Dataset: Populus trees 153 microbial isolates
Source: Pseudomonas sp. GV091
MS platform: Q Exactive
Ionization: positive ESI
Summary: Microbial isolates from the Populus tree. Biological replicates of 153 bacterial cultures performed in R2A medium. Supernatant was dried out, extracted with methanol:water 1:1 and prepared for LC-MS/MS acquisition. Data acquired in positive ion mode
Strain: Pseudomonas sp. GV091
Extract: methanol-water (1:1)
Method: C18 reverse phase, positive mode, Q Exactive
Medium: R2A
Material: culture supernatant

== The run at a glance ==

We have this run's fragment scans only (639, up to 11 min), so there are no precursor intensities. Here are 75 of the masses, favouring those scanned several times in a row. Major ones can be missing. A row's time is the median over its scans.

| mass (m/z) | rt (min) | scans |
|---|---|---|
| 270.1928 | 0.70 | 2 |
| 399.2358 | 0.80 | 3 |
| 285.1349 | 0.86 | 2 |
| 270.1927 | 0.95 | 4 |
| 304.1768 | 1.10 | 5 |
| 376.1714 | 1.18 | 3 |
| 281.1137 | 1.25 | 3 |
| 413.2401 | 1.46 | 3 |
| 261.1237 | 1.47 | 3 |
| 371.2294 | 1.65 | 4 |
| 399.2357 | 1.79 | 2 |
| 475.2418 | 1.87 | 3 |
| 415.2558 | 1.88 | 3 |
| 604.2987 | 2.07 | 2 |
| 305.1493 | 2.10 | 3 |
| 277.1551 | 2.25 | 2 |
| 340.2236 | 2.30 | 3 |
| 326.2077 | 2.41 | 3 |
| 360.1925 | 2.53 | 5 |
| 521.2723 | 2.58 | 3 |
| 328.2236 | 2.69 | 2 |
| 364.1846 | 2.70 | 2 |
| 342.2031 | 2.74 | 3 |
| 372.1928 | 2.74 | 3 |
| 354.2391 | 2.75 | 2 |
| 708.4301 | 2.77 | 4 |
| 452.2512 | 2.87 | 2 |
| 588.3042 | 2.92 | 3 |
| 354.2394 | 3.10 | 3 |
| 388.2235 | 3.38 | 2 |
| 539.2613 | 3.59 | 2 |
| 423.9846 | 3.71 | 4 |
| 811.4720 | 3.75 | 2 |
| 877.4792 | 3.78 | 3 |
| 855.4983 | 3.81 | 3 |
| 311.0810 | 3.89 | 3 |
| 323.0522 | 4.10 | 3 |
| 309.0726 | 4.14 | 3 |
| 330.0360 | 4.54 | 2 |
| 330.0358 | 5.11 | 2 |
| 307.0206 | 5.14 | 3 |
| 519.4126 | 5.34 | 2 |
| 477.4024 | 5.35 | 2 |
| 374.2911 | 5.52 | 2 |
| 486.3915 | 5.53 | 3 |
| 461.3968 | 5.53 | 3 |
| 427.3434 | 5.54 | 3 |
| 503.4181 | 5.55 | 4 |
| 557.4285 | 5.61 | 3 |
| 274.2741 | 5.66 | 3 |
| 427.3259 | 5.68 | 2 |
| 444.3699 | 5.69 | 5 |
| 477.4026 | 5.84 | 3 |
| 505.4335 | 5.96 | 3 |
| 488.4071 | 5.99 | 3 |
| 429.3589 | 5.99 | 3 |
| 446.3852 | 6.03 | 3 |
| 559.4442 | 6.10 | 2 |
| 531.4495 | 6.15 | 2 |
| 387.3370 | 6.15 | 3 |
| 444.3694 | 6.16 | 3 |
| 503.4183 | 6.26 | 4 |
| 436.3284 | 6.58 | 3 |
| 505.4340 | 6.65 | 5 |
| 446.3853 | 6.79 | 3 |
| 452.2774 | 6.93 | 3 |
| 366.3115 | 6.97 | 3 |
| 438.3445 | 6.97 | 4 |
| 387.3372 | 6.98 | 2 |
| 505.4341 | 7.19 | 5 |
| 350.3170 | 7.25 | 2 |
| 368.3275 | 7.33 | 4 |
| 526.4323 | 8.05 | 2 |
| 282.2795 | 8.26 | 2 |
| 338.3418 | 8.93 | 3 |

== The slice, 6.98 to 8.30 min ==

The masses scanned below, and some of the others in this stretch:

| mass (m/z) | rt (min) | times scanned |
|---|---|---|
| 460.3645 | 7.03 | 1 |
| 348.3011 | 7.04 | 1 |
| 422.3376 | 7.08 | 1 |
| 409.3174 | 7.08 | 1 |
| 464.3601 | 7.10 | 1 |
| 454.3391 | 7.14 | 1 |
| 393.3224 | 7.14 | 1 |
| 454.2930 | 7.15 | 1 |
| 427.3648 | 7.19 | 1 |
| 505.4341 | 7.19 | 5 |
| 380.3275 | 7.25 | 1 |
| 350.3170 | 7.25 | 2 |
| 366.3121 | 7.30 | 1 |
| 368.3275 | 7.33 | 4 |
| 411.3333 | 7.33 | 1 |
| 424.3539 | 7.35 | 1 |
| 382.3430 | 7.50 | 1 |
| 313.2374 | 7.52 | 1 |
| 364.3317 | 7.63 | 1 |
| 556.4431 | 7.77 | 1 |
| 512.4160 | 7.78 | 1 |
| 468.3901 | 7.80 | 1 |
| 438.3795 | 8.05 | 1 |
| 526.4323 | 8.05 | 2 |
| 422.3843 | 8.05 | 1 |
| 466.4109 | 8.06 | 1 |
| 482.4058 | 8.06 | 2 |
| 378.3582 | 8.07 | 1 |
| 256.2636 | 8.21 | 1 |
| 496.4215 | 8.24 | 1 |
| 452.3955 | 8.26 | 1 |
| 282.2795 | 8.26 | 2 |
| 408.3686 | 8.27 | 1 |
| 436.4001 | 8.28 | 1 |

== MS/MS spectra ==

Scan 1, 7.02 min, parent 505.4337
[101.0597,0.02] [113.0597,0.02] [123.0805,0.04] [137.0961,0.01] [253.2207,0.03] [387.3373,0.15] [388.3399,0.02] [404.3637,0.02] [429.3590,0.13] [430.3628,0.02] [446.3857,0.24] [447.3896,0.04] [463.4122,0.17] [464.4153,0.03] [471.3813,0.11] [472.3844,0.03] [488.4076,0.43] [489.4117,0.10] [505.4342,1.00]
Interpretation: Neutral losses: NH3 to 488.4076. Fragments with one fitting formula: 123.0805 C8H11O+, 113.0597 C6H9O2+.

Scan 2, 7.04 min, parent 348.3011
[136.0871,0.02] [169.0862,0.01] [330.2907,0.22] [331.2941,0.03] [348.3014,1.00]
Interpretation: Likely formula C21H37N3O ([M+H]+, ion C21H38N3O+). (p = 0.85).
Peak assignments:
m/z 348.3014 C21H38N3O+ precursor
m/z 330.2907 C21H36N3+ loss of H2O
m/z 136.0871 C7H10N3+

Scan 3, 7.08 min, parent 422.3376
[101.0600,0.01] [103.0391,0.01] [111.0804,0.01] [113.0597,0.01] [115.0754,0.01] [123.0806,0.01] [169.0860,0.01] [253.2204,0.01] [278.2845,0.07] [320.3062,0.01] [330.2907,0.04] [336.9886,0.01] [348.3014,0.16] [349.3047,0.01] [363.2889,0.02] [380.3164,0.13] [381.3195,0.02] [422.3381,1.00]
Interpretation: Level 4: C24H43N3O3 | [M+H]+.
Peak assignments:
m/z 422.3381 C24H44N3O3+ precursor
m/z 380.3164 C23H42NO3+ loss of CH2N2
m/z 363.2889 C23H39O3+ loss of CH5N3
m/z 348.3014 C21H38N3O+ loss of C3H6O2
m/z 330.2907 C21H36N3+ loss of C3H8O3
m/z 320.3062 C20H38N3+ loss of C4H6O3
m/z 278.2845 C19H36N+ loss of C5H8N2O3
m/z 123.0806 C8H11O+
m/z 115.0754 C6H11O2+
m/z 113.0597 C6H9O2+
m/z 111.0804 C7H11O+

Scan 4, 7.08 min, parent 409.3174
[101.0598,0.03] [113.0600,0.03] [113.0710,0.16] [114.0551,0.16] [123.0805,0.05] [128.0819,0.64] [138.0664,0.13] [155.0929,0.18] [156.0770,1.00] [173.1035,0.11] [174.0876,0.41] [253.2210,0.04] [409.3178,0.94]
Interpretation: Best formula C22H40N4O3 as [M+H]+; not identified further.
Peak assignments:
m/z 409.3178 C22H41N4O3+ precursor
m/z 174.0876 C6H12N3O3+
m/z 173.1035 C6H13N4O2+
m/z 156.0770 C6H10N3O2+
m/z 155.0929 C6H11N4O+
m/z 138.0664 C6H8N3O+
m/z 128.0819 C5H10N3O+
m/z 123.0805 C8H11O+
m/z 114.0551 C5H8NO2+
m/z 113.0710 C5H9N2O+

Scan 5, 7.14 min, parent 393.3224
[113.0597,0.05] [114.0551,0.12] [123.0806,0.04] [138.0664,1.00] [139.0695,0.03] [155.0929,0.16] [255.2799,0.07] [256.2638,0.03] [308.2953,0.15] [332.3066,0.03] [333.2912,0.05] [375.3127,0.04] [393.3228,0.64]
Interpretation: The ion is C22H41N4O2+. (p = 0.97).
Peak assignments:
m/z 393.3228 C22H41N4O2+ precursor
m/z 333.2912 C21H37N2O+ loss of CH4N2O
m/z 308.2953 C20H38NO+ loss of C2H3N3O
m/z 255.2799 C16H35N2+ loss of C6H6N2O2
m/z 155.0929 C6H11N4O+
m/z 138.0664 C6H8N3O+
m/z 123.0806 C8H11O+
m/z 114.0551 C5H8NO2+
m/z 113.0597 C6H9O2+

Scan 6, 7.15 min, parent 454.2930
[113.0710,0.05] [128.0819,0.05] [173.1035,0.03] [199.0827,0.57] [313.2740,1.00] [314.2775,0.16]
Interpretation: Level 3: LPE 16:0 | C21H44NO7P | [M+H]+.
Peak assignments:
m/z 313.2740 C19H37O3+ loss of C2H8NO4P

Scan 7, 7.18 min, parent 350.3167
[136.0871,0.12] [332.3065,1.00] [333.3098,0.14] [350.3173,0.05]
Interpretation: Likely formula C21H39N3O ([M+H]+, ion C21H40N3O+). (p = 0.96).
Peak assignments:
m/z 350.3173 C21H40N3O+ precursor
m/z 332.3065 C21H38N3+ loss of H2O
m/z 136.0871 C7H10N3+

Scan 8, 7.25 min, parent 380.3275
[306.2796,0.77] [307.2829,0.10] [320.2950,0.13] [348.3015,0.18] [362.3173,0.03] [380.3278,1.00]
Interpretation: Likely formula C22H41N3O2 ([M+H]+, ion C22H42N3O2+). (p = 0.76).
Peak assignments:
m/z 380.3278 C22H42N3O2+ precursor
m/z 348.3015 C21H38N3O+ loss of CH4O
m/z 320.2950 C21H38NO+ loss of CH4N2O
m/z 306.2796 C20H36NO+ loss of C2H6N2O

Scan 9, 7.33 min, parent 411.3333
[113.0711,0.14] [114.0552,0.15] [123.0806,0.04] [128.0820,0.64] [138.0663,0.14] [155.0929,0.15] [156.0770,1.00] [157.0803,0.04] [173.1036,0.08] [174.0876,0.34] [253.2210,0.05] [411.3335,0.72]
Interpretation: Ion formula probably C22H43N4O3+. (p = 0.53).
Peak assignments:
m/z 411.3335 C22H43N4O3+ precursor
m/z 174.0876 C6H12N3O3+
m/z 173.1036 C6H13N4O2+
m/z 156.0770 C6H10N3O2+
m/z 155.0929 C6H11N4O+
m/z 138.0663 C6H8N3O+
m/z 128.0820 C5H10N3O+
m/z 123.0806 C8H11O+
m/z 114.0552 C5H8NO2+
m/z 113.0711 C5H9N2O+

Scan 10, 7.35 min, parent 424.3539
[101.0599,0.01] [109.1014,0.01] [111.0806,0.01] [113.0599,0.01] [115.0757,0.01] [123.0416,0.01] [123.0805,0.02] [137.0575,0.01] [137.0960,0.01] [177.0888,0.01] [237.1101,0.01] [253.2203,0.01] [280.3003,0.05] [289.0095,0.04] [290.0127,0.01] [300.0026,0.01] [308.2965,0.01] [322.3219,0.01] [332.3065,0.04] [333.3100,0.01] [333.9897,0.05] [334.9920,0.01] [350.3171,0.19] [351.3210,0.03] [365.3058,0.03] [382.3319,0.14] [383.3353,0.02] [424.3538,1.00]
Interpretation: Fragments with one fitting formula: 123.0805 C8H11O+. Candidate ion formulas, none certain: C24H46N3O3+ 0.27.

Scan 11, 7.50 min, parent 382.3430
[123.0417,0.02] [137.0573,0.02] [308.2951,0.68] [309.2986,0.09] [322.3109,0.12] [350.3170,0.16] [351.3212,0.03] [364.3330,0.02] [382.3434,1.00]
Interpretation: Likely formula C22H43N3O2 ([M+H]+, ion C22H44N3O2+). (p = 0.97).
Peak assignments:
m/z 382.3434 C22H44N3O2+ precursor
m/z 350.3170 C21H40N3O+ loss of CH4O
m/z 322.3109 C21H40NO+ loss of CH4N2O
m/z 308.2951 C20H38NO+ loss of C2H6N2O

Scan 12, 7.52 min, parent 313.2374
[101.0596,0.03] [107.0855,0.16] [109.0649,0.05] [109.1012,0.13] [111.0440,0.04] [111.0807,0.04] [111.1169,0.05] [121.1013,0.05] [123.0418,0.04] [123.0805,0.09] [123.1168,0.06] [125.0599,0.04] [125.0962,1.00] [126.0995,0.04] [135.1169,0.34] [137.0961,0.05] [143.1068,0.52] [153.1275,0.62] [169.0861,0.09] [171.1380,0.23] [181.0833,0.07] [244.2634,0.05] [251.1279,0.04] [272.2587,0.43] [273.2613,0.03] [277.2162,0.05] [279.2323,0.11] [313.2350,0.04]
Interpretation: The ion is C18H33O4+. (p = 0.99).
Peak assignments:
m/z 313.2350 C18H33O4+ precursor
m/z 277.2162 C18H29O2+ loss of 2 H2O
m/z 171.1380 C10H19O2+ loss of C8H14O2
m/z 169.0861 C9H13O3+ loss of C9H20O
m/z 153.1275 C10H17O+ loss of C8H16O3
m/z 143.1068 C8H15O2+ loss of C10H18O2
m/z 137.0961 C9H13O+ loss of C9H20O3
m/z 135.1169 C10H15+ loss of C8H18O4
m/z 125.0962 C8H13O+ loss of C10H20O3
m/z 123.1168 C9H15+ loss of C9H18O4
m/z 123.0805 C8H11O+ loss of C10H22O3
m/z 121.1013 C9H13+ loss of C9H20O4
m/z 111.1169 C8H15+
m/z 111.0807 C7H11O+
m/z 111.0440 C6H7O2+
m/z 109.1012 C8H13+
m/z 109.0649 C7H9O+
m/z 107.0855 C8H11+

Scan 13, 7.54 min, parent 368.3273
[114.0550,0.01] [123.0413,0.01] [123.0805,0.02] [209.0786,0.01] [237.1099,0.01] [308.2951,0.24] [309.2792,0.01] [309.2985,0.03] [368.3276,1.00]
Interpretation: Best formula C21H41N3O2 as [M+H]+; not identified further.
Peak assignments:
m/z 368.3276 C21H42N3O2+ precursor
m/z 309.2792 C20H37O2+ loss of CH5N3
m/z 308.2951 C20H38NO+ loss of CH4N2O
m/z 123.0805 C8H11O+

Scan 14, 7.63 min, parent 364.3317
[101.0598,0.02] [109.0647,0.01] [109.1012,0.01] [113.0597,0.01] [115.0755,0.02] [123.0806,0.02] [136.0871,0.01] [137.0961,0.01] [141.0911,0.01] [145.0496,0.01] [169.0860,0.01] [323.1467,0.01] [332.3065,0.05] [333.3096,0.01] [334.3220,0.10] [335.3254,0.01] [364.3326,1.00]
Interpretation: Neutral losses: CH2O to 334.3220, CH4O to 332.3065. Fragments with one fitting formula: 141.0911 C8H13O2+, 137.0961 C9H13O+, 136.0871 C7H10N3+, 123.0806 C8H11O+, 115.0755 C6H11O2+, 113.0597 C6H9O2+, 109.1012 C8H13+, 109.0647 C7H9O+, 101.0598 C5H9O2+. Candidate ion formulas, none certain: C22H42N3O+ 0.27.

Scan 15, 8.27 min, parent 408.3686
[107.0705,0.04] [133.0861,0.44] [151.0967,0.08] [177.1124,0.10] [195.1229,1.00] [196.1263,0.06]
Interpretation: Likely formula C22H46O5 ([M+NH4]+, ion C22H50NO5+). (p = 0.91).
Structure candidates for C22H46O5 [M+NH4]+, most likely first:
2-[2-[2-(2-tetradecoxyethoxy)ethoxy]ethoxy]ethanol, CCCCCCCCCCCCCCOCCOCCOCCOCCO (47%)
CCCCCCCCCCC(C)CCOCCOCCOCCOCCO (in silico) (3%)
not listed (50%)
Peak assignments:
m/z 195.1229 C8H19O5+
m/z 151.0967 C6H15O4+
m/z 107.0705 C4H11O3+

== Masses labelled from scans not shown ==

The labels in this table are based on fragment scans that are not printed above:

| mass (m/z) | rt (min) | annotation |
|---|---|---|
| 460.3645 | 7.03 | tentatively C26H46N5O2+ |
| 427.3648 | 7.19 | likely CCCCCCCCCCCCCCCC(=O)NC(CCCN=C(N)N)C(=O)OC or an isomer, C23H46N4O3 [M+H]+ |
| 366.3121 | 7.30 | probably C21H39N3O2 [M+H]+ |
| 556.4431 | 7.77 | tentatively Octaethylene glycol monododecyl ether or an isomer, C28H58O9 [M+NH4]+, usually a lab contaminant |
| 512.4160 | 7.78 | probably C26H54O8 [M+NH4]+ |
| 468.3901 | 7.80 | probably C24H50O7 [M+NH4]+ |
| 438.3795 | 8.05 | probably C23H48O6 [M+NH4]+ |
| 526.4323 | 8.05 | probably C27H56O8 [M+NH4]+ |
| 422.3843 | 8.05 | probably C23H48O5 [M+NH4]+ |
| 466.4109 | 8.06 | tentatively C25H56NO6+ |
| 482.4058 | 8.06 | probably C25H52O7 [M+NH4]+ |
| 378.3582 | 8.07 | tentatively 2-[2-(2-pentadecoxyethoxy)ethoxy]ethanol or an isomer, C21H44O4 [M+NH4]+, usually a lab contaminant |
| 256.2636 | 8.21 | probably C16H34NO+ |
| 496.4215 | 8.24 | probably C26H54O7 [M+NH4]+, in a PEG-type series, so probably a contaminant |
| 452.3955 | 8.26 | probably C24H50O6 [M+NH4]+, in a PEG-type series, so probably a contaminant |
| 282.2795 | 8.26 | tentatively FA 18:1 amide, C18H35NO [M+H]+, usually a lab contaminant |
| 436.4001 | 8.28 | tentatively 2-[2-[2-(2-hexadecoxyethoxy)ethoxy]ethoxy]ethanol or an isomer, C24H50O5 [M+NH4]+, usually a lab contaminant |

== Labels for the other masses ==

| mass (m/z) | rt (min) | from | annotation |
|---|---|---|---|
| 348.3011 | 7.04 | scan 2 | probably C21H37N3O [M+H]+ |
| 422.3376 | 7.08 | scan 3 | probably C24H43N3O3 [M+H]+ |
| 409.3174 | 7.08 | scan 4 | probably C22H40N4O3 [M+H]+ |
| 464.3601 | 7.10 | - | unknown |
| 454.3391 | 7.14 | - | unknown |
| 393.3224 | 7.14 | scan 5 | C22H41N4O2+ |
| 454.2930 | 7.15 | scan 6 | LPE 16:0, C21H44NO7P [M+H]+ |
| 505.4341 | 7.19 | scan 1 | unknown |
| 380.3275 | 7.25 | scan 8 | probably C22H41N3O2 [M+H]+ |
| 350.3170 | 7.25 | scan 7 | probably C21H39N3O [M+H]+ |
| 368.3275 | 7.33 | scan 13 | probably C21H41N3O2 [M+H]+ |
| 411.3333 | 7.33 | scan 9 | tentatively C22H43N4O3+ |
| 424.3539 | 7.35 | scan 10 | unknown |
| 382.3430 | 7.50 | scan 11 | probably C22H43N3O2 [M+H]+ |
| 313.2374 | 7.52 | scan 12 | C18H33O4+ |
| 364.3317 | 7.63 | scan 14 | unknown |
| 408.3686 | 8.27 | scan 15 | probably C22H46O5 [M+NH4]+, in a PEG-type series, so probably a contaminant |